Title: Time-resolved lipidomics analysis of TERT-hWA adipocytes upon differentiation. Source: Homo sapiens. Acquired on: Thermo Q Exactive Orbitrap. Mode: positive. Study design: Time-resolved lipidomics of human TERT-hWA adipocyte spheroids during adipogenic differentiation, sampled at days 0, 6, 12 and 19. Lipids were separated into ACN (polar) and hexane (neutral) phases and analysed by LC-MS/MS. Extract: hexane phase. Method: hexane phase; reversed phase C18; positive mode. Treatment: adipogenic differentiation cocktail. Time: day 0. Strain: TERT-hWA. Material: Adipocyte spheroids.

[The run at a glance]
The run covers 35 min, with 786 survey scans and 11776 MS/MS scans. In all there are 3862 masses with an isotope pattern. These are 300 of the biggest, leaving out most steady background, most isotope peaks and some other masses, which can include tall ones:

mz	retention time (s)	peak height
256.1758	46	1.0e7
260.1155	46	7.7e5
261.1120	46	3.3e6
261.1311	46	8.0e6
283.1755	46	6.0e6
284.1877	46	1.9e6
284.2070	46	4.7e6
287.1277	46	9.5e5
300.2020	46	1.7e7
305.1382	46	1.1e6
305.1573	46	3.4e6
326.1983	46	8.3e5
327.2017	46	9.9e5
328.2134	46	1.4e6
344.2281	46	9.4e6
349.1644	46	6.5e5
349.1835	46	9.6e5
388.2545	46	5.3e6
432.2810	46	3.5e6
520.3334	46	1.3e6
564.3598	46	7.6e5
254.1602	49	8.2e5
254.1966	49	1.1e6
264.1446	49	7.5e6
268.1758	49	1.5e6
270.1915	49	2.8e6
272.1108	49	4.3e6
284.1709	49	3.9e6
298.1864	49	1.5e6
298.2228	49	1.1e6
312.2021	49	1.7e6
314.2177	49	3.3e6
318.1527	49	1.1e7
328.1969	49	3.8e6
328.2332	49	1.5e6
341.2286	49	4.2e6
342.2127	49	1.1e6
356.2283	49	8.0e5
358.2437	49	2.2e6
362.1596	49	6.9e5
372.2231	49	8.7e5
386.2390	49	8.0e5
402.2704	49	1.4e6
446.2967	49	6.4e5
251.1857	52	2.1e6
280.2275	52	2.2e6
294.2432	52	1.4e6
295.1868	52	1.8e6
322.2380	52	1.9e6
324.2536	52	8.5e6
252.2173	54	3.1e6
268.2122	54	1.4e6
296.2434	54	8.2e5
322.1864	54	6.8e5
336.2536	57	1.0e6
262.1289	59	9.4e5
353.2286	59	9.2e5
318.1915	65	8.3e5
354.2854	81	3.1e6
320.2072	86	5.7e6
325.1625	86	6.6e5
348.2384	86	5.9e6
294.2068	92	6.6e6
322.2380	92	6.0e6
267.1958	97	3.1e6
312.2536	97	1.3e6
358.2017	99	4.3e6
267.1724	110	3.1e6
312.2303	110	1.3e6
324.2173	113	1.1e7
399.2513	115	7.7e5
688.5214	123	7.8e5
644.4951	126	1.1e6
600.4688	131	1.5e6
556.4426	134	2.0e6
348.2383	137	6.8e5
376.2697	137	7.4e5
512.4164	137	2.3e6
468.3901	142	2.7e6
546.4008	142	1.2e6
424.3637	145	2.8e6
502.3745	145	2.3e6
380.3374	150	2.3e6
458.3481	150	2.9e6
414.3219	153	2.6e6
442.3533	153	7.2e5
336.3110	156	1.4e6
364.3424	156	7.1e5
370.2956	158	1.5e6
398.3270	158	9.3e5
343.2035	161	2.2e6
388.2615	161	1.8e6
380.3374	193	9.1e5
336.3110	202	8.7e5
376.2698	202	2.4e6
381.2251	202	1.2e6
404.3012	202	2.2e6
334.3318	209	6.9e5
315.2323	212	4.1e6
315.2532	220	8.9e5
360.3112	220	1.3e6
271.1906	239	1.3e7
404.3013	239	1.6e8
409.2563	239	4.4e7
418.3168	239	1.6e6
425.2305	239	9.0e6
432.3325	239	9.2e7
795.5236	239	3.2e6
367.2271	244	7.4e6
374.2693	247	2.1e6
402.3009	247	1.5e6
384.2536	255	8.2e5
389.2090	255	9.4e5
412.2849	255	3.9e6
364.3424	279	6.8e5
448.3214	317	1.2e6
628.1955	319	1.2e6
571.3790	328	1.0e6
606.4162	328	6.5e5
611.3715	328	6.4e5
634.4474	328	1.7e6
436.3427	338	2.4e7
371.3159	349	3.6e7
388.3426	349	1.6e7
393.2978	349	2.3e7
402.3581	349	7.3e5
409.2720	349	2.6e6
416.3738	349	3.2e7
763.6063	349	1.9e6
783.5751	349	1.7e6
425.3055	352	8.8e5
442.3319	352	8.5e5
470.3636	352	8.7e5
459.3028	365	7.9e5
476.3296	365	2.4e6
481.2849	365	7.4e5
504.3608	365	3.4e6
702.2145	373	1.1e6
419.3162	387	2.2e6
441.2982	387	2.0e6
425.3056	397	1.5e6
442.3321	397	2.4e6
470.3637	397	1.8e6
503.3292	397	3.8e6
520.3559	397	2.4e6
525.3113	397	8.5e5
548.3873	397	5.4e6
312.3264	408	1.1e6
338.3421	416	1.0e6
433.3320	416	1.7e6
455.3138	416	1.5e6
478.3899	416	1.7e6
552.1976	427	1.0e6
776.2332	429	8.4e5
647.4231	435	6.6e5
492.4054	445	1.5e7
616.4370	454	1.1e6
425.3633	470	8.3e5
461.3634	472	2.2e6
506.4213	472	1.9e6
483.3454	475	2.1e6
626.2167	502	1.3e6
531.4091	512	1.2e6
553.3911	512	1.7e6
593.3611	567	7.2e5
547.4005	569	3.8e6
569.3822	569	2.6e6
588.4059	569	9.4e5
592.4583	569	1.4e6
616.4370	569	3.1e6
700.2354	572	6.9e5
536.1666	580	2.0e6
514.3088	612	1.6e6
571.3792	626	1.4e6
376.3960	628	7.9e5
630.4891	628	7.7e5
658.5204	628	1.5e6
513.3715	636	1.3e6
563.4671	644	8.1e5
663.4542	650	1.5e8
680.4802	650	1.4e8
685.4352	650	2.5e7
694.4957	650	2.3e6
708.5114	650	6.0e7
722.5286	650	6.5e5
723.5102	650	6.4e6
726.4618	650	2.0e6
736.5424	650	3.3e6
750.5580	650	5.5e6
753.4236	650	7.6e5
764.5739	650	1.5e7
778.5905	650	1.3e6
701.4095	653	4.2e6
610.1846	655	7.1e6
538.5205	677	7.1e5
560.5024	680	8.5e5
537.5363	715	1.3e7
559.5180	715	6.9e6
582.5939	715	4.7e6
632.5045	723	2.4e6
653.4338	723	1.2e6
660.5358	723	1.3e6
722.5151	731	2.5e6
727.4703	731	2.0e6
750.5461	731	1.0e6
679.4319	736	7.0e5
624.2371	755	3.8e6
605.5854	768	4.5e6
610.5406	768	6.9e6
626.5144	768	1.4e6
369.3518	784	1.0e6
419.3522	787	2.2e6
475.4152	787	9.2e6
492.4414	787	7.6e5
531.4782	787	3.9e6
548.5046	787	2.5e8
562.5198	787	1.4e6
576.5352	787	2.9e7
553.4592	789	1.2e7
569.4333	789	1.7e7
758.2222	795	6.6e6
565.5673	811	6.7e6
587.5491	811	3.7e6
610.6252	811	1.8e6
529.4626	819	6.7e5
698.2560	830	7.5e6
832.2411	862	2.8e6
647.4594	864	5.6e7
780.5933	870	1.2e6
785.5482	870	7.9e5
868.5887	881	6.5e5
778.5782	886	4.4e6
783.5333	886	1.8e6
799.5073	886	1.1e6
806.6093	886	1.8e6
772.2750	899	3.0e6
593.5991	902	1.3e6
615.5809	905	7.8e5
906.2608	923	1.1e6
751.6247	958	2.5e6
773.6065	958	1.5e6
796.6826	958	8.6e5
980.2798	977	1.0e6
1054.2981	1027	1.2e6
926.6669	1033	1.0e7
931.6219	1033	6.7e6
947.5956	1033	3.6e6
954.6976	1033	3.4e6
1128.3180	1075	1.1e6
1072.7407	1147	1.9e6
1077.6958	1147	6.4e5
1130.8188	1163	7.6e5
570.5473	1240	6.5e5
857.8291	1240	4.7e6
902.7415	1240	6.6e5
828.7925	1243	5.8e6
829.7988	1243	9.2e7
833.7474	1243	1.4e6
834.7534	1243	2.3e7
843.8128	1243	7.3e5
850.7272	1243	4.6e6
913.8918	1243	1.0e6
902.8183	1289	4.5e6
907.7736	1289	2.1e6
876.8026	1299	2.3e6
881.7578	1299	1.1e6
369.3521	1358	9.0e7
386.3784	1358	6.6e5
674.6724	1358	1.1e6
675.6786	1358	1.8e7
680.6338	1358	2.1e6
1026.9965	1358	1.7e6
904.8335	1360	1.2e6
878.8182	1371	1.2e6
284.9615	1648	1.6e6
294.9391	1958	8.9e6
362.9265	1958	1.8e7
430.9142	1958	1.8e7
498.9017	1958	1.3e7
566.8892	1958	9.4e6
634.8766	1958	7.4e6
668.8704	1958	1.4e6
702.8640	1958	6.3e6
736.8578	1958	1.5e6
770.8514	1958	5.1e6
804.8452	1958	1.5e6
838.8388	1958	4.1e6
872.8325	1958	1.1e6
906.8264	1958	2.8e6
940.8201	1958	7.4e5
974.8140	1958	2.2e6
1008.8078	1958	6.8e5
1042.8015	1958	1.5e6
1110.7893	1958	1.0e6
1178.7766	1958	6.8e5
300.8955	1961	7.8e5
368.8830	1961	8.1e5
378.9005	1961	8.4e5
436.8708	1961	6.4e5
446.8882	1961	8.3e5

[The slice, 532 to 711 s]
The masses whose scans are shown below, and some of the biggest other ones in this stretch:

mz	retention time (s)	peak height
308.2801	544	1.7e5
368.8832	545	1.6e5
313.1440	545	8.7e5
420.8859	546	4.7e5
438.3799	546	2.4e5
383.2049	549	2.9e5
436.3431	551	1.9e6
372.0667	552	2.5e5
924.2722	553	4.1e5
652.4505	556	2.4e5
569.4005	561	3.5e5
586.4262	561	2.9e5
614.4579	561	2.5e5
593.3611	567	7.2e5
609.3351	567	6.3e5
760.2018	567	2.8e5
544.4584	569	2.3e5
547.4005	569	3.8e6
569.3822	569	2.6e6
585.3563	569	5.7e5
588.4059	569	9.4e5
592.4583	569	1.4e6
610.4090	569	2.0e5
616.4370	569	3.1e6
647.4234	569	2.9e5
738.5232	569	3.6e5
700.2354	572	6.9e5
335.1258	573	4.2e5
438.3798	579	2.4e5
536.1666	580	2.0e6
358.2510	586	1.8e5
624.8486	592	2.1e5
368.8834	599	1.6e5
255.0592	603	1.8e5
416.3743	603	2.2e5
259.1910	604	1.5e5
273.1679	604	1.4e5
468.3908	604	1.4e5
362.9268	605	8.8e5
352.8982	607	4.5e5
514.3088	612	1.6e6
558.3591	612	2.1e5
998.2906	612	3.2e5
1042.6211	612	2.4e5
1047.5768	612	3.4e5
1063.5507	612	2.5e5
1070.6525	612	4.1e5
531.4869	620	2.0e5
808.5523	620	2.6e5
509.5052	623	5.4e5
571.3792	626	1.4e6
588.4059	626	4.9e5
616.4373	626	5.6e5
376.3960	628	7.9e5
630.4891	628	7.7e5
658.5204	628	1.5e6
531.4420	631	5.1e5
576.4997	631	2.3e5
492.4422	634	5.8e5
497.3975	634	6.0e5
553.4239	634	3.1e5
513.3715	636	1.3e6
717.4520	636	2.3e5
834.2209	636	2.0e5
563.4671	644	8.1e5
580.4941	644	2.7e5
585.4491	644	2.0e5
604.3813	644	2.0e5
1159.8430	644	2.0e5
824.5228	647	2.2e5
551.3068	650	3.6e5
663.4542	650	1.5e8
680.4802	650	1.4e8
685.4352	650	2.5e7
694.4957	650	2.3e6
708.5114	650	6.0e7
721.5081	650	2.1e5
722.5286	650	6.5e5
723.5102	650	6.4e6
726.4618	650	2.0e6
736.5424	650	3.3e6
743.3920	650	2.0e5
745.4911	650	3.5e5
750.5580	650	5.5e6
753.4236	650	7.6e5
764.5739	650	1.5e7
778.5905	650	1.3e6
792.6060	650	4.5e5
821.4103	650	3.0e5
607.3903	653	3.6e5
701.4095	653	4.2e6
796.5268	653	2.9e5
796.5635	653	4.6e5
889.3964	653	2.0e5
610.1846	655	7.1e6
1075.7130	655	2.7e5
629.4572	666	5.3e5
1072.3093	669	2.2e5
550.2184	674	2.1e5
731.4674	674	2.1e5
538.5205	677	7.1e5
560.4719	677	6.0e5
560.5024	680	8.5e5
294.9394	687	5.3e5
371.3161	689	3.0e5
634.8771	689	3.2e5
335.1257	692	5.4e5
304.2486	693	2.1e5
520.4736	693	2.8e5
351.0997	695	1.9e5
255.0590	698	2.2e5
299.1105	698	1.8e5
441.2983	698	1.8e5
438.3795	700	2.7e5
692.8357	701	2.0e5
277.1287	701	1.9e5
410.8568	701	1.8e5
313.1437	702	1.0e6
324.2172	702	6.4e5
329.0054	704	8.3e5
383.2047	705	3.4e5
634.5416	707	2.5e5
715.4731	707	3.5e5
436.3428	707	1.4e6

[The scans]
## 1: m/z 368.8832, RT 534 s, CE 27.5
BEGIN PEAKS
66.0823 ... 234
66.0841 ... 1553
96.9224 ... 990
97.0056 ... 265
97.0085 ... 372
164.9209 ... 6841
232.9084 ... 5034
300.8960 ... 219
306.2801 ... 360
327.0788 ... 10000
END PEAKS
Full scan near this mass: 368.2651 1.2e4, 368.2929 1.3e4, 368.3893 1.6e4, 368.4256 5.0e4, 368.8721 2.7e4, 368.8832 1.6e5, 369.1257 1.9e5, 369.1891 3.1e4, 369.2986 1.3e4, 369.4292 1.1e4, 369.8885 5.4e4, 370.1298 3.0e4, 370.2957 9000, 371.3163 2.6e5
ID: Reads as inorganic or metal-containing ion. The spectrum may be mixed.

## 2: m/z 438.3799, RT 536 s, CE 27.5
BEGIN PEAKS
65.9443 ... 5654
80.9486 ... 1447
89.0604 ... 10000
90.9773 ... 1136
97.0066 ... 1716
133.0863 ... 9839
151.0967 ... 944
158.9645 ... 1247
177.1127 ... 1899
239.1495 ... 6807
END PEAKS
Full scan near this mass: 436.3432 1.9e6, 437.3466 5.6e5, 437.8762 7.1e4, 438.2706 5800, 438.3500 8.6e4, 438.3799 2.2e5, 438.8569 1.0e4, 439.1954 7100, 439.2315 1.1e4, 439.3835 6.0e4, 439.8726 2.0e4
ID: Ion C23H52NO6+, likely [M+NH4]+ of C23H48O6; structure open.
Ranked candidates for C23H48O6 [M+NH4]+: 2-[2-[2-[2-(2-tridecoxyethoxy)ethoxy]ethoxy]ethoxy]ethanol, CCCCCCCCCCCCCOCCOCCOCCOCCOCCO 0.20 | CCCCCCCCCCCC(C)OCCOCCOCCOCCOCCO (in silico) 0.08 | none of these 0.72
Annotated peaks: 151.0967 C6H15O4+ | 239.1495 C10H23O6+ loss of C13H29N

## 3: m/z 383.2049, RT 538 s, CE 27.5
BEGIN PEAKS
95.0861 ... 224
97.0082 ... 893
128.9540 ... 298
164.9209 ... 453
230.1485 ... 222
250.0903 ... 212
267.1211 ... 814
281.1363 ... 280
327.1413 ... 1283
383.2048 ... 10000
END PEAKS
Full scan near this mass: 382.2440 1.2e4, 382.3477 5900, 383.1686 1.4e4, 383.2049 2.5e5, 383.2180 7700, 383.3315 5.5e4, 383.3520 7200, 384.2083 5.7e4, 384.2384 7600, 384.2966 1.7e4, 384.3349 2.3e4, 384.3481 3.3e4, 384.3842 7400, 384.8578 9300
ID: Composition C18H32NaO7+; not identified further. A better scan would help confirm this.

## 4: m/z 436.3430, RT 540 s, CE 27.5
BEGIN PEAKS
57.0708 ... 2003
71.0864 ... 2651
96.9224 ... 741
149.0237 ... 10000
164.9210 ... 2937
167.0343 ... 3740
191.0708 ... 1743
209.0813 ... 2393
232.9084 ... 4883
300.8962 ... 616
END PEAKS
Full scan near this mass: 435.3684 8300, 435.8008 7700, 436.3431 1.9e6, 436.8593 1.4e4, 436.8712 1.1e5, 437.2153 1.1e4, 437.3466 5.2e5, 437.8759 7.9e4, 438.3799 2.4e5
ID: [M+NH4]+ of C26H42O4; a weak lead is Diisononyl phthalate, CC(C)CCCCCCOC(=O)c1ccccc1C(=O)OCCCCCCC(C)C or something close to it. Likely class: Benzene and substituted derivatives.
Ranked candidates for C26H42O4 [M+NH4]+: Diisononyl phthalate, CC(C)CCCCCCOC(=O)c1ccccc1C(=O)OCCCCCCC(C)C 0.27 | 3-O-pentadecyl 1-O-propyl benzene-1,3-dicarboxylate, CCCCCCCCCCCCCCCOC(=O)c1cccc(C(=O)OCCC)c1 0.03 | Dinonyl phthalate, CCCCCCCCCOC(=O)c1ccccc1C(=O)OCCCCCCCCC 0.03 | Octyl decyl phthalate, CCCCCCCCCCOC(=O)c1ccccc1C(=O)OCCCCCCCC 0.03 | none of these 0.64
Annotated peaks: 57.0708 C4H9+ | 71.0864 C5H11+ | 149.0237 C8H5O3+ | 167.0343 C8H7O4+ | 191.0708 C11H11O3+ | 209.0813 C11H13O4+

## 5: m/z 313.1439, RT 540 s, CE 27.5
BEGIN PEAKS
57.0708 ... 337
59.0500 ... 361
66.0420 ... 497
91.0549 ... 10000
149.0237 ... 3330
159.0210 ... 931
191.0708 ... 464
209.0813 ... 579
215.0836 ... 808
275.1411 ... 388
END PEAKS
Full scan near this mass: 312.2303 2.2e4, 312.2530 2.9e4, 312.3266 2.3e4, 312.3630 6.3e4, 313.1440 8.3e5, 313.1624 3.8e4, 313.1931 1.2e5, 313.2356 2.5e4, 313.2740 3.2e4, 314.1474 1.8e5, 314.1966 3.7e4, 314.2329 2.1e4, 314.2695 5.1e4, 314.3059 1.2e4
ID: Likely Benzyl butyl phthalate, CCCCOC(=O)c1ccccc1C(=O)OCc1ccccc1 or a close isomer (C19H20O4, [M+H]+).
Annotated peaks: 91.0549 C7H7+ | 149.0237 C8H5O3+ loss of C11H16O | 191.0708 C11H11O3+ loss of C8H10O | 209.0813 C11H13O4+ loss of C8H8

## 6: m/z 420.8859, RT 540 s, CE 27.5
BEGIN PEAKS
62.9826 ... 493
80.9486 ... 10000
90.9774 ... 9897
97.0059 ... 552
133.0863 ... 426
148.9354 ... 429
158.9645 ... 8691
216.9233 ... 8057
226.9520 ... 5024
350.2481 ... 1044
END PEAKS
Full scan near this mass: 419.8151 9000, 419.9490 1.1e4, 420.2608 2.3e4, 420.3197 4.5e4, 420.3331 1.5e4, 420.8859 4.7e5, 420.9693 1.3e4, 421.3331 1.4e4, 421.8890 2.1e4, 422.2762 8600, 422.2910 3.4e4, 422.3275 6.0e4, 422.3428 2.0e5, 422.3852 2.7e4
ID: Reads as inorganic or metal-containing ion.

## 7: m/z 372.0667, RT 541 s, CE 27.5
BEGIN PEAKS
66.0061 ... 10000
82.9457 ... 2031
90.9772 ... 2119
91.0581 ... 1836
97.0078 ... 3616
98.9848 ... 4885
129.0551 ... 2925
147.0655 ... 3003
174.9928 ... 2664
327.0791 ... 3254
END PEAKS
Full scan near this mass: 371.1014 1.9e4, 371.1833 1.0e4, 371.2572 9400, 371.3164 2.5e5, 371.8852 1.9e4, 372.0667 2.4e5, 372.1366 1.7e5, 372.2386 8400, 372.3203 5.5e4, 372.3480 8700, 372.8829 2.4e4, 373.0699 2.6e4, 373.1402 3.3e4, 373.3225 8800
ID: Low-mass fragments fit 147.0655 C6H11O4+, 129.0551 C6H9O3+. The spectrum may be mixed.

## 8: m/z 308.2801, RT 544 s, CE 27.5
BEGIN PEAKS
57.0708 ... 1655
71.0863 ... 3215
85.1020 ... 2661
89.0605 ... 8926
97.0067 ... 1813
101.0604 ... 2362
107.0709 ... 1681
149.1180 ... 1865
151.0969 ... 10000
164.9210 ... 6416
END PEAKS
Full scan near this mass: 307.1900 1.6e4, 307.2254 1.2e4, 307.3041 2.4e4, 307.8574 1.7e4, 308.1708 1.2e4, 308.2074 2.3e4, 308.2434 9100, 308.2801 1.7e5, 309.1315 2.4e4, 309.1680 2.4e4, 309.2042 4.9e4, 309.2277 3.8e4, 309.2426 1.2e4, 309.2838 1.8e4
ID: Ion C16H38NO4+, likely [M+NH4]+ of C16H34O4; structure open.
Ranked candidates for C16H34O4 [M+NH4]+: 2-[2-(2-decoxyethoxy)ethoxy]ethanol, CCCCCCCCCCOCCOCCOCCO 0.22 | 2-[2-(2-decan-2-yloxyethoxy)ethoxy]ethanol, CCCCCCCCC(C)OCCOCCOCCO 0.16 | 2-[2-[2-(3-methylnonoxy)ethoxy]ethoxy]ethanol, CCCCCCC(C)CCOCCOCCOCCO 0.03 | 2-[2-(2-decan-3-yloxyethoxy)ethoxy]ethanol, CCCCCCCC(CC)OCCOCCOCCO 0.03 | none of these 0.56
Annotated peaks: 57.0708 C4H9+ | 71.0863 C5H11+ | 85.1020 C6H13+ | 101.0604 C5H9O2+ | 107.0709 C4H11O3+ | 149.1180 C7H17O3+ loss of C9H21NO | 151.0969 C6H15O4+ loss of C10H23N

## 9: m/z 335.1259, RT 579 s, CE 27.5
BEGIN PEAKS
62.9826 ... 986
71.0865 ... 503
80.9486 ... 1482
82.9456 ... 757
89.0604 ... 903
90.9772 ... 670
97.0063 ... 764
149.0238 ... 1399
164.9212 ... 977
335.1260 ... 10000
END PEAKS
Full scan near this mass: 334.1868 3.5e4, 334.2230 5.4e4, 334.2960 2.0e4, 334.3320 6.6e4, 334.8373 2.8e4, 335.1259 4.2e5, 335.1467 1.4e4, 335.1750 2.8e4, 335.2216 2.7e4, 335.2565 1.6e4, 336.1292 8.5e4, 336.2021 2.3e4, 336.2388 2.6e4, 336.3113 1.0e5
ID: Composition C19H20NaO4+; not identified further. Another ion of the same compound would help confirm this.

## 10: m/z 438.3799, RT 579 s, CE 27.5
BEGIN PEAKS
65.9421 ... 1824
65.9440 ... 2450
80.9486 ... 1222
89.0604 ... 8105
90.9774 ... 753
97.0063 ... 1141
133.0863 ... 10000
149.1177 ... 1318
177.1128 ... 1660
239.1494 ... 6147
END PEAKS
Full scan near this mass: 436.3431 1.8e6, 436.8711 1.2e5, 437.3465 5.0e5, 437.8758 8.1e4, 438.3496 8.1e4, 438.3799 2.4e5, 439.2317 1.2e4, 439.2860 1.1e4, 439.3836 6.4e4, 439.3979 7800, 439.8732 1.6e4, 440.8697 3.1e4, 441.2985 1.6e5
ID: Ion C23H52NO6+, likely [M+NH4]+ of C23H48O6; structure open. Likely class: Organooxygen compounds.
Ranked candidates for C23H48O6 [M+NH4]+: 2-[2-[2-[2-(2-tridecoxyethoxy)ethoxy]ethoxy]ethoxy]ethanol, CCCCCCCCCCCCCOCCOCCOCCOCCOCCO 0.13 | CCCCCCCCCCCC(C)OCCOCCOCCOCCOCCO (in silico) 0.08 | CCCCCCCC(CCCCC)OCCOCCOCCOCCOCCO 0.03 | none of these 0.76
Annotated peaks: 149.1177 C7H17O3+ | 239.1494 C10H23O6+ loss of C13H29N

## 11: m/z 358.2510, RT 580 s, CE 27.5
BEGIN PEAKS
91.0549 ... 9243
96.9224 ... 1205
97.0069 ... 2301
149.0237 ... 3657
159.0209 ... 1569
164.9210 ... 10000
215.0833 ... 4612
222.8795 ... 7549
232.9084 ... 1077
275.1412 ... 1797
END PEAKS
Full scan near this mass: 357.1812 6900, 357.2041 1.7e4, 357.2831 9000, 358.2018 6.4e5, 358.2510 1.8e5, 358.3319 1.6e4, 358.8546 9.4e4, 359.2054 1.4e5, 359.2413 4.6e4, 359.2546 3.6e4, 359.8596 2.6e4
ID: Low-mass fragments fit 91.0549 C7H7+. Often a marker: 91.0549 (benzyl or tropylium); isomers are possible. The spectrum may be mixed.

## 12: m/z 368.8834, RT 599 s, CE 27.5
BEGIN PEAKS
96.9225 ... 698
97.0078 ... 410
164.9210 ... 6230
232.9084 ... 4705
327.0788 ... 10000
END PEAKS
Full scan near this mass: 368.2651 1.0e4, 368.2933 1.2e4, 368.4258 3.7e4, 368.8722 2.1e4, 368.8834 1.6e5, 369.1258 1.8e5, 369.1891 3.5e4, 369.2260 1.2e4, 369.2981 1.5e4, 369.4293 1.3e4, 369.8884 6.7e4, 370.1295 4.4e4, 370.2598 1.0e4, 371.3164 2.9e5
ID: Reads as inorganic or metal-containing ion. The spectrum may be mixed.

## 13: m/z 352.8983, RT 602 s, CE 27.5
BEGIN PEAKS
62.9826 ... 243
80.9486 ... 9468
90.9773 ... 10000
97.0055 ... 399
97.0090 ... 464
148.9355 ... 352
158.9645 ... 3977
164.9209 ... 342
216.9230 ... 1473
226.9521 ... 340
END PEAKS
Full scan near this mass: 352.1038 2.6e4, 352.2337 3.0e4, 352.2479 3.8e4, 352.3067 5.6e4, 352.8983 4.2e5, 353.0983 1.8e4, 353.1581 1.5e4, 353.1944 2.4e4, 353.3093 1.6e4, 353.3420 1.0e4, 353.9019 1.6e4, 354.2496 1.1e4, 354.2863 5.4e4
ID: Reads as inorganic or metal-containing ion.

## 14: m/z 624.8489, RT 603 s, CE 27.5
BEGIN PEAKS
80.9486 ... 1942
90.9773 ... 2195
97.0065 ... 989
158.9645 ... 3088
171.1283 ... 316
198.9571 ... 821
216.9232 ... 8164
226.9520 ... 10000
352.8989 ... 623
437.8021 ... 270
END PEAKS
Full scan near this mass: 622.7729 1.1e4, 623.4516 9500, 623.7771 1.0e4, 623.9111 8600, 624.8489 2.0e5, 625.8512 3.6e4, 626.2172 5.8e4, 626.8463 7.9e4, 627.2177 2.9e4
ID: Reads as inorganic or metal-containing ion.

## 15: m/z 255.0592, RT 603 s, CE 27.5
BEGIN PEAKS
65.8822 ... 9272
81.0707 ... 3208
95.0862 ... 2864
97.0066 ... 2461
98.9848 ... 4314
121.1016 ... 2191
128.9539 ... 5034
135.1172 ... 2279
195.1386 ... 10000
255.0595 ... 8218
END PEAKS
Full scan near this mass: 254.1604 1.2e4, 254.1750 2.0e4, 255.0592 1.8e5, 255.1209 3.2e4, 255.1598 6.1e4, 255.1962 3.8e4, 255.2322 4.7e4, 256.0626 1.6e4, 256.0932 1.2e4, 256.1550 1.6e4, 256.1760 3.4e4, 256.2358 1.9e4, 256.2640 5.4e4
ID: Unknown. The spectrum may be mixed.

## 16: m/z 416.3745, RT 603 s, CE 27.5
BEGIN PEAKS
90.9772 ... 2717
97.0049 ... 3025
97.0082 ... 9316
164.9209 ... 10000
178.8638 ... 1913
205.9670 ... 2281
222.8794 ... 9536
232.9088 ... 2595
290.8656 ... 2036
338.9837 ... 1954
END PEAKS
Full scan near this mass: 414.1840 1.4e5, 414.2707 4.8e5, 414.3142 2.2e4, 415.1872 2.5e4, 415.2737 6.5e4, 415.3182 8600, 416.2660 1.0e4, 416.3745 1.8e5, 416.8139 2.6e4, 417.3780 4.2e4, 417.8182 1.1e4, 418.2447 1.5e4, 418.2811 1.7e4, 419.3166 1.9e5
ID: Ion formula probably C24H50NO4+. A better scan would help confirm this. Much of the strong signal is not assigned to this ion.

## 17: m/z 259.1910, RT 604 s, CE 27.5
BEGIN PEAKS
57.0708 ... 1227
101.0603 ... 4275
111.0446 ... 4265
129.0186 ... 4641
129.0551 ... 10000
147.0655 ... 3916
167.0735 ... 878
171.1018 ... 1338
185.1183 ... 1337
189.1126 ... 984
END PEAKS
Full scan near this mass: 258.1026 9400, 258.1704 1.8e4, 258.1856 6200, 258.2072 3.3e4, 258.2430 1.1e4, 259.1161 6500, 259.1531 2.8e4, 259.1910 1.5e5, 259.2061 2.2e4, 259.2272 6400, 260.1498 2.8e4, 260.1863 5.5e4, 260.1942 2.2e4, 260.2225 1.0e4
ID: Ion C14H27O4+, likely [M+H]+ of C14H26O4; structure open.
Annotated peaks: 57.0708 C4H9+ | 101.0603 C5H9O2+ loss of C9H18O2 | 111.0446 C6H7O2+ | 129.0551 C6H9O3+ loss of C8H18O | 147.0655 C6H11O4+ loss of C8H16 | 171.1018 C9H15O3+ loss of C5H12O | 185.1183 C10H17O3+ loss of C4H10O | 189.1126 C9H17O4+ loss of C5H10

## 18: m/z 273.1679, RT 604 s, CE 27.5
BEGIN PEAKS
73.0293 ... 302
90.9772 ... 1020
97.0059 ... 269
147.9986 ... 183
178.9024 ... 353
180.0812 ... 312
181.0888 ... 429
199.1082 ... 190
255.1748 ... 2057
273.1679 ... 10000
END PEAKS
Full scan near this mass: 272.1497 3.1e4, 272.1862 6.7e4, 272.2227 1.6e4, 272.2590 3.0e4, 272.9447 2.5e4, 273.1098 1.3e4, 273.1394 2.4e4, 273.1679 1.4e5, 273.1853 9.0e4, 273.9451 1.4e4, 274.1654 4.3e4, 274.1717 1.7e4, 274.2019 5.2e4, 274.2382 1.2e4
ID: Composition C12H26NaO5+; not identified further. Another ion of the same compound would help confirm this. The spectrum may be mixed.

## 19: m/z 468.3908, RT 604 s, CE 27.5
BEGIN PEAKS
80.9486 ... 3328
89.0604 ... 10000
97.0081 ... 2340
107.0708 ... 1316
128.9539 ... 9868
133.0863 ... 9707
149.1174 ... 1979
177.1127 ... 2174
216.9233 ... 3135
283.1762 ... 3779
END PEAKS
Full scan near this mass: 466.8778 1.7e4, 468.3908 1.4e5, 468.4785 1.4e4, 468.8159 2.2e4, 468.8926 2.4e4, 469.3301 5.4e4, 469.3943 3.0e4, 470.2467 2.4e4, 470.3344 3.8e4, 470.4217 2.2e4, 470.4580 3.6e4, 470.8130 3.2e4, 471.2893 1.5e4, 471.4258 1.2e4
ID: Ion C24H54NO7+, likely [M+NH4]+ of C24H50O7; structure open.
Ranked candidates for C24H50O7 [M+NH4]+: Hexaethylene glycol monododecyl ether, CCCCCCCCCCCCOCCOCCOCCOCCOCCOCCO 0.19 | none of these 0.81
Annotated peaks: 107.0708 C4H11O3+ | 149.1174 C7H17O3+ | 283.1762 C12H27O7+ loss of C12H27N

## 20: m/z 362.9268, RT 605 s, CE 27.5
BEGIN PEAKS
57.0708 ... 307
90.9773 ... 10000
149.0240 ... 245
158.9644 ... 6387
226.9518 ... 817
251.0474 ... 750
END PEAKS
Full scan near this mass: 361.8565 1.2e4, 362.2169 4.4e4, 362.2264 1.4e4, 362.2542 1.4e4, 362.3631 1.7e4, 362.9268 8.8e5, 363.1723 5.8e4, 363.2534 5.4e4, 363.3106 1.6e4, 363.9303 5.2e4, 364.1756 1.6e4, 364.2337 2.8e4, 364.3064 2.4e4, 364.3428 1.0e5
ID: Reads as salt cluster ion.

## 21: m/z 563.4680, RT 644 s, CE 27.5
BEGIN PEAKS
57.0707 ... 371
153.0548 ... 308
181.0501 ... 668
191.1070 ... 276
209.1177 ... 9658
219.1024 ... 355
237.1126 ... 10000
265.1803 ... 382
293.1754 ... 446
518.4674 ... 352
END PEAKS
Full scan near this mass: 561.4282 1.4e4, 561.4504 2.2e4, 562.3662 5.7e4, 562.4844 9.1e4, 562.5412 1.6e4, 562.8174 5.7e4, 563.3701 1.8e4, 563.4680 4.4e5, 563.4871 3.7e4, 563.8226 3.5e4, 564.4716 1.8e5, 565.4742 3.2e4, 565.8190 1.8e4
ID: Ion C35H63O5+, likely [M+H]+ of C35H62O5; structure open.
Annotated peaks: 181.0501 C9H9O4+ | 209.1177 C12H17O3+ | 237.1126 C13H17O4+ | 293.1754 C17H25O4+

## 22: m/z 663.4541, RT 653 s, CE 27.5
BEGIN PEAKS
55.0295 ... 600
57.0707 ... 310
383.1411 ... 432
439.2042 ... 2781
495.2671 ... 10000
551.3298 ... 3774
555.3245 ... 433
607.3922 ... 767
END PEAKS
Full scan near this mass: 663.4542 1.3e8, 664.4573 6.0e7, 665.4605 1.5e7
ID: Neutral formula C42H63O4P ([M+H]+); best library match Tris(2,4-di-tert-butylphenyl)phosphate, SMILES CC(C)(C)c1ccc(OP(=O)(Oc2ccc(C(C)(C)C)cc2C(C)(C)C)Oc2ccc(C(C)(C)C)cc2C(C)(C)C)c(C(C)(C)C)c1.
Annotated peaks: 383.1411 C22H24O4P+ | 439.2042 C26H32O4P+ | 495.2671 C30H40O4P+ loss of C12H24 | 551.3298 C34H48O4P+ loss of C8H16 | 607.3922 C38H56O4P+ loss of C4H8

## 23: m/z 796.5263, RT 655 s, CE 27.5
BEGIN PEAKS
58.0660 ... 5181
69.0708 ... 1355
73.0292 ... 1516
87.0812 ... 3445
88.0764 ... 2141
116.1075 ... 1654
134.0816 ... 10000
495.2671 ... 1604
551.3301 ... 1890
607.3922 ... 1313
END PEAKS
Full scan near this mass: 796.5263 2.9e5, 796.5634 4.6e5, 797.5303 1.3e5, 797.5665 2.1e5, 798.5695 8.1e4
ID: Ion formula probably C42H80KNO8P+. Another ion of the same compound would help confirm this. The spectrum may be mixed.
Annotated peaks: 58.0660 C3H8N+ | 69.0708 C5H9+ | 73.0292 C3H5O2+ | 87.0812 C5H11O+ | 88.0764 C4H10NO+ | 116.1075 C6H14NO+ | 134.0816 C5H12NO3+ | 607.3922 C33H61KO5P+ loss of C9H19NO3

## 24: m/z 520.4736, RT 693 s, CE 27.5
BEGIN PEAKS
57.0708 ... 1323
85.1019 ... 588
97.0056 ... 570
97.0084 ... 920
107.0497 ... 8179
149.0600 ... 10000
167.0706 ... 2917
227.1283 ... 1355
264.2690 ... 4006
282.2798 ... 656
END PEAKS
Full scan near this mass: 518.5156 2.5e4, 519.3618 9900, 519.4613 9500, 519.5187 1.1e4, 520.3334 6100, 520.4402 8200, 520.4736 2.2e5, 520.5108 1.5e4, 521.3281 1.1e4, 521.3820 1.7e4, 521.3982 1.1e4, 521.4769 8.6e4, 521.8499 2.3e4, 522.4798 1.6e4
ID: Fragments are those of a ceramide. Mass fits Cer 18:1;O2/15:2, C33H61NO3, as [M+H]+.
Annotated peaks: 57.0708 C4H9+ | 85.1019 C6H13+ | 107.0497 C7H7O+ | 149.0600 C9H9O2+ | 167.0706 C9H11O3+ | 264.2690 C18H34N+ | 282.2798 C18H36NO+

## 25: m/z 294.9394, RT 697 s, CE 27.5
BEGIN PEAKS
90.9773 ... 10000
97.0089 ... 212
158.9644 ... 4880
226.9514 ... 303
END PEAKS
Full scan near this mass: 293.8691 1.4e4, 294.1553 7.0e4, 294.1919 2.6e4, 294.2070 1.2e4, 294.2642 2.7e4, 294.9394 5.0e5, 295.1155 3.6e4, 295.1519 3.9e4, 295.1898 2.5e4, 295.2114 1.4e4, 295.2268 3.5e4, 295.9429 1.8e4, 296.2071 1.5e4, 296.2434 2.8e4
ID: Reads as salt cluster ion.

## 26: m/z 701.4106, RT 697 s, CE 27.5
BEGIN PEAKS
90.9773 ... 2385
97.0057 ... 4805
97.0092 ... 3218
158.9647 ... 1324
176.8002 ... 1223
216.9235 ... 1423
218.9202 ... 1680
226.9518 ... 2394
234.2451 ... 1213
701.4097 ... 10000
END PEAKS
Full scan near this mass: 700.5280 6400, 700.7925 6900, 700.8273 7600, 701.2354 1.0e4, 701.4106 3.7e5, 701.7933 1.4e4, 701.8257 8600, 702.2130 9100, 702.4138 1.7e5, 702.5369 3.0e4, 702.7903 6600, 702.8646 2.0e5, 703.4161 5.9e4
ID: This mass peaks at the same time as that of scan 22, and together they fit one molecule, C42H63O4P, as [M+H]+ there and [M+K]+ here. So this ion is probably C42H63KO4P+.

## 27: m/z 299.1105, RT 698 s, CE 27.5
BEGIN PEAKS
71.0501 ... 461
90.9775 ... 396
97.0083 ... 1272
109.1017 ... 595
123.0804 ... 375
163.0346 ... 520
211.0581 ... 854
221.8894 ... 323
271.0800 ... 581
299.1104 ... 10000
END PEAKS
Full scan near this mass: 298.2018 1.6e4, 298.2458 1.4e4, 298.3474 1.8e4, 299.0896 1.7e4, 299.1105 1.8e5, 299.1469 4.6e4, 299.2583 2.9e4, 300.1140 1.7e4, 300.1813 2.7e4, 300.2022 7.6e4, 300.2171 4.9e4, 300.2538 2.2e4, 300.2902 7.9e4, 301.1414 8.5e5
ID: Ion formula probably C12H20NaO7+. A better scan would help confirm this.
Annotated peaks: 71.0501 C4H7O+ | 109.1017 C8H13+ loss of C4H7NaO7 | 123.0804 C8H11O+ loss of C4H9NaO6 | 211.0581 C8H12NaO5+ loss of C4H8O2 | 271.0800 C10H16NaO7+ loss of C2H4 | 299.1104 precursor

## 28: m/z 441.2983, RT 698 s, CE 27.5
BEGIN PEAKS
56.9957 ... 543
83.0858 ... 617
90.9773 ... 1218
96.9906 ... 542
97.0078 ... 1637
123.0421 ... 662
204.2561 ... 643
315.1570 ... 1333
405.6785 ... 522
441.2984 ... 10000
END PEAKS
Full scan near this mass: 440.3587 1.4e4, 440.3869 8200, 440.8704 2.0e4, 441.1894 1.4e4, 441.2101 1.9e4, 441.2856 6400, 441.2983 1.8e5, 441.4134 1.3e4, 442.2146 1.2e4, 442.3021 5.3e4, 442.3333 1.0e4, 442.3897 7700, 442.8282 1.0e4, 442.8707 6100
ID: Composition C26H42NaO4+; not identified further. A better scan would help confirm this.

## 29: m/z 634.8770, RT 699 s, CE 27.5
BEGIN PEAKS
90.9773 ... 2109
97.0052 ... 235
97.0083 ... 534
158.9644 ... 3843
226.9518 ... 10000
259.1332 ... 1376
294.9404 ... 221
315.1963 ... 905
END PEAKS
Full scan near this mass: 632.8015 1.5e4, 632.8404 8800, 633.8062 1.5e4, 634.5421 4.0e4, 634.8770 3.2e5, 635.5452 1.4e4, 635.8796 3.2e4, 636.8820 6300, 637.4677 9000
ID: Reads as salt cluster ion.

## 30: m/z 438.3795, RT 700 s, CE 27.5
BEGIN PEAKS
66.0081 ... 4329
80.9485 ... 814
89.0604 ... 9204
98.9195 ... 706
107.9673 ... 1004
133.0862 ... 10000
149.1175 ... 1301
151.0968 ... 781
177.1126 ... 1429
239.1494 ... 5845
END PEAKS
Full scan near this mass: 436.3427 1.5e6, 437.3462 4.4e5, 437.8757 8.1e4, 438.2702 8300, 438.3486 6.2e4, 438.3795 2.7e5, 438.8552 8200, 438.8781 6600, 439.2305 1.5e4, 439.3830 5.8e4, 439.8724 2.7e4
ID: Ion C23H52NO6+, likely [M+NH4]+ of C23H48O6; structure open.
Ranked candidates for C23H48O6 [M+NH4]+: 2-[2-[2-[2-(2-tridecoxyethoxy)ethoxy]ethoxy]ethoxy]ethanol, CCCCCCCCCCCCCOCCOCCOCCOCCOCCO 0.20 | CCCCCCCCCCCC(C)OCCOCCOCCOCCOCCO (in silico) 0.08 | none of these 0.72
Annotated peaks: 149.1175 C7H17O3+ | 151.0968 C6H15O4+ | 239.1494 C10H23O6+ loss of C13H29N

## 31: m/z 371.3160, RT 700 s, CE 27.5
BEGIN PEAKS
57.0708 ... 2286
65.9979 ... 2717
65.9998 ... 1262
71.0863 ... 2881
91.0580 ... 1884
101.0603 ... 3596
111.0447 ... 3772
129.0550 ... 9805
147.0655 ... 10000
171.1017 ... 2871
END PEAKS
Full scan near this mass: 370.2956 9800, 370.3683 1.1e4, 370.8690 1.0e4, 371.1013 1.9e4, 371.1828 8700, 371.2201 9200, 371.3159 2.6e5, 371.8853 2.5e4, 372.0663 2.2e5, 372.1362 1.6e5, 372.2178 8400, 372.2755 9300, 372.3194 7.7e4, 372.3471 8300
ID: [M+H]+ of C22H42O4, probably Di(2-ethylhexyl) adipate, CCCCC(CC)COC(=O)CCCCC(=O)OCC(CC)CCCC. Likely class: Fatty Acyls.
Ranked candidates for C22H42O4 [M+H]+: Di(2-ethylhexyl) adipate, CCCCC(CC)COC(=O)CCCCC(=O)OCC(CC)CCCC 0.85 | none of these 0.15
Annotated peaks: 57.0708 C4H9+ from *CCCC | 71.0863 C5H11+ | 101.0603 C5H9O2+ | 111.0447 C6H7O2+ | 129.0550 C6H9O3+ | 147.0655 C6H11O4+ | 171.1017 C9H15O3+

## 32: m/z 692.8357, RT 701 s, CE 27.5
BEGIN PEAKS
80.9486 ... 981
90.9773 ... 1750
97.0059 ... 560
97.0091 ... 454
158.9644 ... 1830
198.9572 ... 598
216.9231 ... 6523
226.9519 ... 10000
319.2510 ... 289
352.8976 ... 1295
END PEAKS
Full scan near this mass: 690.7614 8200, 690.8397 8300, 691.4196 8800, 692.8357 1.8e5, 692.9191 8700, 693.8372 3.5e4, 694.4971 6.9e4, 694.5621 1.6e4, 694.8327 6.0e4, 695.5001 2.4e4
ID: Reads as inorganic or metal-containing ion.

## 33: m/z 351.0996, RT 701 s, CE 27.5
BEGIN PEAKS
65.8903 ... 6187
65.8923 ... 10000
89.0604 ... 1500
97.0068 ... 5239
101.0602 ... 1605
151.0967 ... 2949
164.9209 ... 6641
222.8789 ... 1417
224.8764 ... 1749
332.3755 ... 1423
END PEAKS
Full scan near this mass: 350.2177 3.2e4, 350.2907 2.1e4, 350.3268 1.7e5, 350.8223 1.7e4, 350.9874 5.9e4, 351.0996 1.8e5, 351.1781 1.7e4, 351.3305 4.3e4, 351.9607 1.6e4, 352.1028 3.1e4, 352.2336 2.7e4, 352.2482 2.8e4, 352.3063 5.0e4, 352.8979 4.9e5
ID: Composition C19H20KO4+; not identified further. Another ion of the same compound would help confirm this. Much of the strong signal is not assigned to this ion.

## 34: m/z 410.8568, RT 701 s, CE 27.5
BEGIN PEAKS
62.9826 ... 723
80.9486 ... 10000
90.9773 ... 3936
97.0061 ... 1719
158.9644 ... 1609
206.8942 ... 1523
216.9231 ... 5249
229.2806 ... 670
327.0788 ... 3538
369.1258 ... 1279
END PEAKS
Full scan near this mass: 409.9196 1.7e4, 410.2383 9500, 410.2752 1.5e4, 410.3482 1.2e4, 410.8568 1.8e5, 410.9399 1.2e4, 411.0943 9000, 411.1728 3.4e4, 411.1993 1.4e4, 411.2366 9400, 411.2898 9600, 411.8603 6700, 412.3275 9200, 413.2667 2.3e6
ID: Probably not a sample metabolite as such: salt cluster ion, C4H4O8Cl2Na7+.

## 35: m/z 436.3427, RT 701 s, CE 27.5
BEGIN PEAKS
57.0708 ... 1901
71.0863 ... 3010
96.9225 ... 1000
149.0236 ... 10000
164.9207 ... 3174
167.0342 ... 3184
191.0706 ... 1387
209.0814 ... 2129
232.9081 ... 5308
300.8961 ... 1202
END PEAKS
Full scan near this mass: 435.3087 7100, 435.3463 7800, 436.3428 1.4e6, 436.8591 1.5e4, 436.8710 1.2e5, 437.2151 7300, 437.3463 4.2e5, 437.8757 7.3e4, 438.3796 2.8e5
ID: [M+NH4]+ of C26H42O4; a weak lead is Diisononyl phthalate, CC(C)CCCCCCOC(=O)c1ccccc1C(=O)OCCCCCCC(C)C or something close to it. Likely class: Benzene and substituted derivatives.
Ranked candidates for C26H42O4 [M+NH4]+: Diisononyl phthalate, CC(C)CCCCCCOC(=O)c1ccccc1C(=O)OCCCCCCC(C)C 0.27 | 3-O-pentadecyl 1-O-propyl benzene-1,3-dicarboxylate, CCCCCCCCCCCCCCCOC(=O)c1cccc(C(=O)OCCC)c1 0.03 | Dinonyl phthalate, CCCCCCCCCOC(=O)c1ccccc1C(=O)OCCCCCCCCC 0.03 | Octyl decyl phthalate, CCCCCCCCCCOC(=O)c1ccccc1C(=O)OCCCCCCCC 0.03 | none of these 0.64
Annotated peaks: 57.0708 C4H9+ | 71.0863 C5H11+ | 149.0236 C8H5O3+ | 167.0342 C8H7O4+ | 191.0706 C11H11O3+ | 209.0814 C11H13O4+

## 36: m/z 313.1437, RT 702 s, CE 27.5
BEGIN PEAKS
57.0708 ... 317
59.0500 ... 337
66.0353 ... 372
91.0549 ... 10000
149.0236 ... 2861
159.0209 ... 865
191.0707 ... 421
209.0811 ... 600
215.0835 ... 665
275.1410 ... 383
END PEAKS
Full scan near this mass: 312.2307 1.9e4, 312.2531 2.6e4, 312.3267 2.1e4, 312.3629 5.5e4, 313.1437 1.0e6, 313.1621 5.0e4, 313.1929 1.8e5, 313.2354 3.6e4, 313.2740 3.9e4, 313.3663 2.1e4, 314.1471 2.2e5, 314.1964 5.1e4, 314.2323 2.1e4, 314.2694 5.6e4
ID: Likely Benzyl butyl phthalate, CCCCOC(=O)c1ccccc1C(=O)OCc1ccccc1 or a close isomer (C19H20O4, [M+H]+).
Annotated peaks: 91.0549 C7H7+ | 149.0236 C8H5O3+ loss of C11H16O | 191.0707 C11H11O3+ loss of C8H10O | 209.0811 C11H13O4+ loss of C8H8

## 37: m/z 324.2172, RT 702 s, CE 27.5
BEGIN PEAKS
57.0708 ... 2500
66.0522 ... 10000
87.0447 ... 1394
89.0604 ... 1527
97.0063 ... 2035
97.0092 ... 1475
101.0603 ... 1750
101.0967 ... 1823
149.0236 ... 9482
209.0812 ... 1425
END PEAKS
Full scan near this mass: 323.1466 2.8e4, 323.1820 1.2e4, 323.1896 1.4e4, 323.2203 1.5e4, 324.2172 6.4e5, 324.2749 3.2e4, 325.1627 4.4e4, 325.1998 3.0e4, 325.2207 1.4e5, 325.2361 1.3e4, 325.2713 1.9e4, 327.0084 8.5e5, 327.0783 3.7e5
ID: Ion formula probably C18H30NO4+. Likely class: Benzene and substituted derivatives.
Ranked candidates for C18H26O4 [M+NH4]+: 4-O-heptyl 1-O-propyl benzene-1,4-dicarboxylate, CCCCCCCOC(=O)c1ccc(C(=O)OCCC)cc1 0.07 | CCCOC(=O)c1ccccc1C(=O)OC(C(C)C)C(C)C 0.04 | none of these 0.89
Annotated peaks: 57.0708 C4H9+ | 87.0447 C4H7O2+ | 101.0603 C5H9O2+ | 101.0967 C6H13O+ | 149.0236 C8H5O3+ | 209.0812 C11H13O4+ loss of C7H17N

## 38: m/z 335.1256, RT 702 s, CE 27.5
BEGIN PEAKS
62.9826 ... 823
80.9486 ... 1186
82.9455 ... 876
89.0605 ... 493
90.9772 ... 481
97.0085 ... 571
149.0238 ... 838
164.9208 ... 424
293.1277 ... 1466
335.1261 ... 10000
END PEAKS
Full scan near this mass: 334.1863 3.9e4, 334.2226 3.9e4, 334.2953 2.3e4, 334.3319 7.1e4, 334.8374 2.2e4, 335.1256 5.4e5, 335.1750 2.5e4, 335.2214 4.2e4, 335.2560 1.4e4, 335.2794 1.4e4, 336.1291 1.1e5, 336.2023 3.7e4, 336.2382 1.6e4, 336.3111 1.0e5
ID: Composition C19H20NaO4+; not identified further. Another ion of the same compound would help confirm this.

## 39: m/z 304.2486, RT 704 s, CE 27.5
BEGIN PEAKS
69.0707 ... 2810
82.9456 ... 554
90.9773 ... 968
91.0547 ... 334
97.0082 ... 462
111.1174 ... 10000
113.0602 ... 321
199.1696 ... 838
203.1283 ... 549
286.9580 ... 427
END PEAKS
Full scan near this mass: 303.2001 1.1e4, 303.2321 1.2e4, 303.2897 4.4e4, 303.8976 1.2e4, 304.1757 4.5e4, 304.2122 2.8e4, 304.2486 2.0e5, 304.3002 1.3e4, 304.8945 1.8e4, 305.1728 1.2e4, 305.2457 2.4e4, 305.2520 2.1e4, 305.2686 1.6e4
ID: [M+NH4]+ of C16H30O4, probably 2,2,4-Trimethyl-1,3-pentadienol diisobutyrate, CC(C)C(=O)OCC(C)(C)C(OC(=O)C(C)C)C(C)C.
Ranked candidates for C16H30O4 [M+NH4]+: 2,2,4-Trimethyl-1,3-pentadienol diisobutyrate, CC(C)C(=O)OCC(C)(C)C(OC(=O)C(C)C)C(C)C 0.87 | (3-butanoyloxy-2,2,4-trimethylpentyl) butanoate, CCCC(=O)OCC(C)(C)C(OC(=O)CCC)C(C)C 0.04 | none of these 0.09
Annotated peaks: 69.0707 C5H9+ | 111.1174 C8H15+ loss of C8H19NO4 | 199.1696 C12H23O2+ loss of C4H11NO2 | 203.1283 C10H19O4+ loss of C6H15N

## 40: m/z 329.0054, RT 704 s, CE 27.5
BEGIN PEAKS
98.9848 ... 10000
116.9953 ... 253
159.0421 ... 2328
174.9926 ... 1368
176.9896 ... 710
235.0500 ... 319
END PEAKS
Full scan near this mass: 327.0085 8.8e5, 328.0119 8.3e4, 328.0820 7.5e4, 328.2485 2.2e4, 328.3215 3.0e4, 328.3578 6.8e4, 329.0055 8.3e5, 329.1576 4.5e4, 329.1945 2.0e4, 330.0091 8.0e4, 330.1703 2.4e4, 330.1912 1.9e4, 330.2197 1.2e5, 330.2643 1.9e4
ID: Ion formula probably C9H19Cl3O4P+. The selected precursor is its M+2 isotope peak.

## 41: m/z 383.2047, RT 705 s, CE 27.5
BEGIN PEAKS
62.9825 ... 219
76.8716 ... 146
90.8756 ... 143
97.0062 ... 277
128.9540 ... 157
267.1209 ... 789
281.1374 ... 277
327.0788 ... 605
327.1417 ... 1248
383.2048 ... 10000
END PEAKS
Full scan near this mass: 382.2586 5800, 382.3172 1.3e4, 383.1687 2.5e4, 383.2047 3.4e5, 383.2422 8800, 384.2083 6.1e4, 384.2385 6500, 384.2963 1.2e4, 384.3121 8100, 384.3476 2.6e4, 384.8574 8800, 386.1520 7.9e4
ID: Likely Tributyl citrate, CCCCOC(=O)CC(O)(CC(=O)OCCCC)C(=O)OCCCC or a close isomer (C18H32O7, [M+Na]+). Likely class: Carboxylic acids and derivatives.
Ranked candidates for C18H32O7 [M+Na]+: Tributyl citrate, CCCCOC(=O)CC(O)(CC(=O)OCCCC)C(=O)OCCCC 0.36 | tris(2-methylpropyl) 2-hydroxypropane-1,2,3-tricarboxylate, CC(C)COC(=O)CC(O)(CC(=O)OCC(C)C)C(=O)OCC(C)C 0.16 | none of these 0.48
Annotated peaks: 267.1209 C12H20NaO5+ loss of C6H12O2 | 281.1374 C13H22NaO5+ loss of C5H10O2 | 327.1417 C14H24NaO7+ loss of C4H8 | 383.2048 precursor

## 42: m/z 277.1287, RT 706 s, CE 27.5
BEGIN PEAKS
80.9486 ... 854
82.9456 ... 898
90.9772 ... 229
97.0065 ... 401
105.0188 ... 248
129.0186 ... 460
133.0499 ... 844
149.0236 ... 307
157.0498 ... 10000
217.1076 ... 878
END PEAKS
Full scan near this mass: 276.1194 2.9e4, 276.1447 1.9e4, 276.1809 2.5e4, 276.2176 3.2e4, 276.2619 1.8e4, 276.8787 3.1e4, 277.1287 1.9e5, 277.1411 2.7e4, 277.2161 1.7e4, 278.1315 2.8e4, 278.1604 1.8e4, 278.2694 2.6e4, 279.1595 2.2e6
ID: [M+H]+ of C12H20O7, probably Triethyl citrate, CCOC(=O)CC(O)(CC(=O)OCC)C(=O)OCC. Likely class: Carboxylic acids and derivatives.
Ranked candidates for C12H20O7 [M+H]+: Triethyl citrate, CCOC(=O)CC(O)(CC(=O)OCC)C(=O)OCC 0.88 | none of these 0.12
Annotated peaks: 129.0186 C5H5O4+ loss of C7H16O3 | 133.0499 C5H9O4+ loss of C7H12O3 | 157.0498 C7H9O4+ loss of C5H12O3 | 217.1076 C10H17O5+ loss of C2H4O2

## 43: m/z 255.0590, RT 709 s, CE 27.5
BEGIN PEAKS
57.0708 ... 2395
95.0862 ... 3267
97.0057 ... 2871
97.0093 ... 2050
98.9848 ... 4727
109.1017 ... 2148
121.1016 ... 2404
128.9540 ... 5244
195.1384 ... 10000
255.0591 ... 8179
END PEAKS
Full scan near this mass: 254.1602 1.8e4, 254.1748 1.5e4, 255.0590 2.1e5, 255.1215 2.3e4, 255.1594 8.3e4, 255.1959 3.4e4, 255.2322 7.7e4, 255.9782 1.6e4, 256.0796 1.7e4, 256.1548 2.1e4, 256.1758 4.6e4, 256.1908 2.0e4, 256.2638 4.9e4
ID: Not annotated. The spectrum may be mixed.

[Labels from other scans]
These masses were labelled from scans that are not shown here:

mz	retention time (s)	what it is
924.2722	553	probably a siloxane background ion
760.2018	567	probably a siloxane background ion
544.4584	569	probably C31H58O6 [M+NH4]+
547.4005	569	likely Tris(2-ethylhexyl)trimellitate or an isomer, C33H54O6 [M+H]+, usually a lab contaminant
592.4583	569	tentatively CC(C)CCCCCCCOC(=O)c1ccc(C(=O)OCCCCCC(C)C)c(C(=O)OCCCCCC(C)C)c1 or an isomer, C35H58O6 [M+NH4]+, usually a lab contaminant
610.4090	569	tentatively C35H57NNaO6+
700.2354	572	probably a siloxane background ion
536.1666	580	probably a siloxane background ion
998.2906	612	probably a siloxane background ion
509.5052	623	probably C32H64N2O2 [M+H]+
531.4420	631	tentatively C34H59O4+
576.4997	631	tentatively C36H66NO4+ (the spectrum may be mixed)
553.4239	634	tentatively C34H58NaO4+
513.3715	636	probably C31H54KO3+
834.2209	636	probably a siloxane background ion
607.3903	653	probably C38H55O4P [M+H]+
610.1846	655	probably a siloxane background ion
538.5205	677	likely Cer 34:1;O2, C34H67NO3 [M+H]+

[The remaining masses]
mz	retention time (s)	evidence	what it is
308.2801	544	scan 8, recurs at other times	probably C16H34O4 [M+NH4]+ (perhaps background, or a peak's tail)
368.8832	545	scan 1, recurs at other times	probably an inorganic or metal-containing ion (perhaps background, or a peak's tail)
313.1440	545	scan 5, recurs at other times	likely Benzyl butyl phthalate or an isomer, C19H20O4 [M+H]+, usually a lab contaminant (perhaps background, or a peak's tail)
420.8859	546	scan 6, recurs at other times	probably an inorganic or metal-containing ion (perhaps background, or a peak's tail)
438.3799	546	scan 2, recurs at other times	probably C23H48O6 [M+NH4]+ (perhaps background, or a peak's tail)
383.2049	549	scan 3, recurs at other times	probably C18H32NaO7+ (perhaps background, or a peak's tail)
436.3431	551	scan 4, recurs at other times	tentatively Diisononyl phthalate or an isomer, C26H42O4 [M+NH4]+, usually a lab contaminant (perhaps background, or a peak's tail)
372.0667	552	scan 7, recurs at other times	unassigned (perhaps background, or a peak's tail)
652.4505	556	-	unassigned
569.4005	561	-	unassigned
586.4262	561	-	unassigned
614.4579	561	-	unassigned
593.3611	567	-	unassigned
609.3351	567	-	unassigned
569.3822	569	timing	probably [M+Na]+ of the molecule that gives 547.4005 (likely Tris(2-ethylhexyl)trimellitate or an isomer), usually a lab contaminant
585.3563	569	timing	probably [M+K]+ of the molecule that gives 547.4005 (likely Tris(2-ethylhexyl)trimellitate or an isomer), usually a lab contaminant
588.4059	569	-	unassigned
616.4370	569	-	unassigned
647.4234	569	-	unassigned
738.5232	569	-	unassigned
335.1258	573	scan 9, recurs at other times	probably C19H20NaO4+ (perhaps background, or a peak's tail)
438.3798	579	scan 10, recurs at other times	probably C23H48O6 [M+NH4]+ (perhaps background, or a peak's tail)
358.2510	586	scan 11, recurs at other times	unassigned (perhaps background, or a peak's tail)
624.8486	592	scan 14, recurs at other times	probably an inorganic or metal-containing ion (perhaps background, or a peak's tail)
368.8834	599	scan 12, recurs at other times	probably an inorganic or metal-containing ion (perhaps background, or a peak's tail)
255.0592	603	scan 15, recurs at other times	unassigned (perhaps background, or a peak's tail)
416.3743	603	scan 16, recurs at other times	tentatively C24H50NO4+ (the spectrum may be mixed) (perhaps background, or a peak's tail)
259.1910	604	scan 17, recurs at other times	probably C14H26O4 [M+H]+ (perhaps background, or a peak's tail)
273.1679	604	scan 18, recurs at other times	probably C12H26NaO5+ (the spectrum may be mixed) (perhaps background, or a peak's tail)
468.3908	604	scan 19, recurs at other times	probably C24H50O7 [M+NH4]+ (perhaps background, or a peak's tail)
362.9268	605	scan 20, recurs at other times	probably a salt cluster ion (perhaps background, or a peak's tail)
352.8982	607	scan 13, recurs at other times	probably an inorganic or metal-containing ion (perhaps background, or a peak's tail)
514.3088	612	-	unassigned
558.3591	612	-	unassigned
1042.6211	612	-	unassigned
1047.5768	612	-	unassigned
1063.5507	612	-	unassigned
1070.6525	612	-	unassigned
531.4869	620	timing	probably [M+Na]+ of the molecule that gives 509.5052 (C32H64N2O2)
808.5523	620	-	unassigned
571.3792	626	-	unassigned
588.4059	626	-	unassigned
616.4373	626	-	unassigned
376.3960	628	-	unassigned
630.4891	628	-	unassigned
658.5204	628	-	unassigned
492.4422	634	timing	probably [M+NH4]+ of the molecule that gives 513.3715 (C31H54O3)
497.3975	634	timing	probably [M+Na]+ of the molecule that gives 513.3715 (C31H54O3)
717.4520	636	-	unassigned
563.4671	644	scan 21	probably C35H62O5 [M+H]+
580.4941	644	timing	probably [M+NH4]+ of the molecule that gives 563.4671 (C35H62O5)
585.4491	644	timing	probably [M+Na]+ of the molecule that gives 563.4671 (C35H62O5)
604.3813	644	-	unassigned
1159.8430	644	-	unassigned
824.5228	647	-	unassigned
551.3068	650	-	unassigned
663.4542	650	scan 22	putatively Tris(2,4-di-tert-butylphenyl)phosphate, C42H63O4P [M+H]+, usually a lab contaminant
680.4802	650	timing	probably [M+NH4]+ of the molecule that gives 663.4542 (putatively Tris(2,4-di-tert-butylphenyl)phosphate), usually a lab contaminant
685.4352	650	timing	probably [M+Na]+ of the molecule that gives 663.4542 (putatively Tris(2,4-di-tert-butylphenyl)phosphate), usually a lab contaminant
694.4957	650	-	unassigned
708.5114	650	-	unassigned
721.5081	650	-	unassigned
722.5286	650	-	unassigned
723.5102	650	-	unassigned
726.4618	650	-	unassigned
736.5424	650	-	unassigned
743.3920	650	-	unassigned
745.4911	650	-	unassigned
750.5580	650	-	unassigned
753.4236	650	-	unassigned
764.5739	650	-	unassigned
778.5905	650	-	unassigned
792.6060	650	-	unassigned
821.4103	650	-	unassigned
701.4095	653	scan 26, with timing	probably [M+K]+ of the molecule that gives 663.4542 (putatively Tris(2,4-di-tert-butylphenyl)phosphate), usually a lab contaminant
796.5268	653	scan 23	tentatively C42H80KNO8P+ (the spectrum may be mixed)
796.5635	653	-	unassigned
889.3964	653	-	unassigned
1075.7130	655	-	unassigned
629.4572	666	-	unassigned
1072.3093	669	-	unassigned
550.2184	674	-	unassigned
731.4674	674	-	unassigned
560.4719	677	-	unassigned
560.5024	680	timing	probably [M+Na]+ of the molecule that gives 538.5205 (likely Cer 34:1;O2)
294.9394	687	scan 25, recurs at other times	probably a salt cluster ion (perhaps background, or a peak's tail)
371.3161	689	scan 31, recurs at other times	likely Di(2-ethylhexyl) adipate, C22H42O4 [M+H]+, usually a lab contaminant (perhaps background, or a peak's tail)
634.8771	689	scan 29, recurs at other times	probably a salt cluster ion (perhaps background, or a peak's tail)
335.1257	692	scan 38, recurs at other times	probably C19H20NaO4+ (perhaps background, or a peak's tail)
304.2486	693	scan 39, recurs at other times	likely 2,2,4-Trimethyl-1,3-pentadienol diisobutyrate, C16H30O4 [M+NH4]+, usually a lab contaminant (perhaps background, or a peak's tail)
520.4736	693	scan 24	Cer 18:1;O2/15:2, C33H61NO3 [M+H]+
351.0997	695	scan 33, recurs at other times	probably C19H20KO4+ (the spectrum may be mixed) (perhaps background, or a peak's tail)
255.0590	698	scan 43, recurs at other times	unassigned (perhaps background, or a peak's tail)
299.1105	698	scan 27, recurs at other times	tentatively C12H20NaO7+ (perhaps background, or a peak's tail)
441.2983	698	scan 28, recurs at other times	probably C26H42NaO4+ (perhaps background, or a peak's tail)
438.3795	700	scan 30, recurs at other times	probably C23H48O6 [M+NH4]+ (perhaps background, or a peak's tail)
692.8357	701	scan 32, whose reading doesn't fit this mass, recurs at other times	unassigned (perhaps background, or a peak's tail)
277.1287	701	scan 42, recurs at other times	likely Triethyl citrate, C12H20O7 [M+H]+, usually a lab contaminant (perhaps background, or a peak's tail)
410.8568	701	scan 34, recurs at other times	probably a salt cluster ion (perhaps background, or a peak's tail)
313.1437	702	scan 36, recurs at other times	likely Benzyl butyl phthalate or an isomer, C19H20O4 [M+H]+, usually a lab contaminant (perhaps background, or a peak's tail)
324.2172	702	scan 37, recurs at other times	tentatively C18H30NO4+ (perhaps background, or a peak's tail)
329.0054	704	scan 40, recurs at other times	perhaps an isotope peak of C9H19Cl3O4P+ (perhaps background, or a peak's tail)
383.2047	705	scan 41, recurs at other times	likely Tributyl citrate or an isomer, C18H32O7 [M+Na]+, usually a lab contaminant (perhaps background, or a peak's tail)
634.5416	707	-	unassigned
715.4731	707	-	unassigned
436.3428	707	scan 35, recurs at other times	tentatively Diisononyl phthalate or an isomer, C26H42O4 [M+NH4]+, usually a lab contaminant (perhaps background, or a peak's tail)

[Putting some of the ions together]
- At 569 s, 3 masses probably come from one molecule, likely Tris(2-ethylhexyl)trimellitate or an isomer (C33H54O6), usually a lab contaminant: 547.4005 [M+H]+, 569.3822 [M+Na]+ and 585.3563 [M+K]+.
- At 623 s, 2 masses probably come from one molecule, C32H64N2O2: 509.5052 [M+H]+ and 531.4869 [M+Na]+.
- At 636 s, 3 masses probably come from one molecule, C31H54O3: 513.3715 [M+K]+, 497.3975 [M+Na]+ and 492.4422 [M+NH4]+.
- At 644 s, 3 masses probably come from one molecule, C35H62O5: 563.4671 [M+H]+, 585.4491 [M+Na]+ and 580.4941 [M+NH4]+.
- At 650 s, 4 masses probably come from one molecule, putatively Tris(2,4-di-tert-butylphenyl)phosphate (C42H63O4P), usually a lab contaminant: 663.4542 [M+H]+, 685.4352 [M+Na]+, 680.4802 [M+NH4]+ and 701.4095 [M+K]+.
- At 677 s, 2 masses probably come from one molecule, likely Cer 34:1;O2 (C34H67NO3): 538.5205 [M+H]+ and 560.5024 [M+Na]+.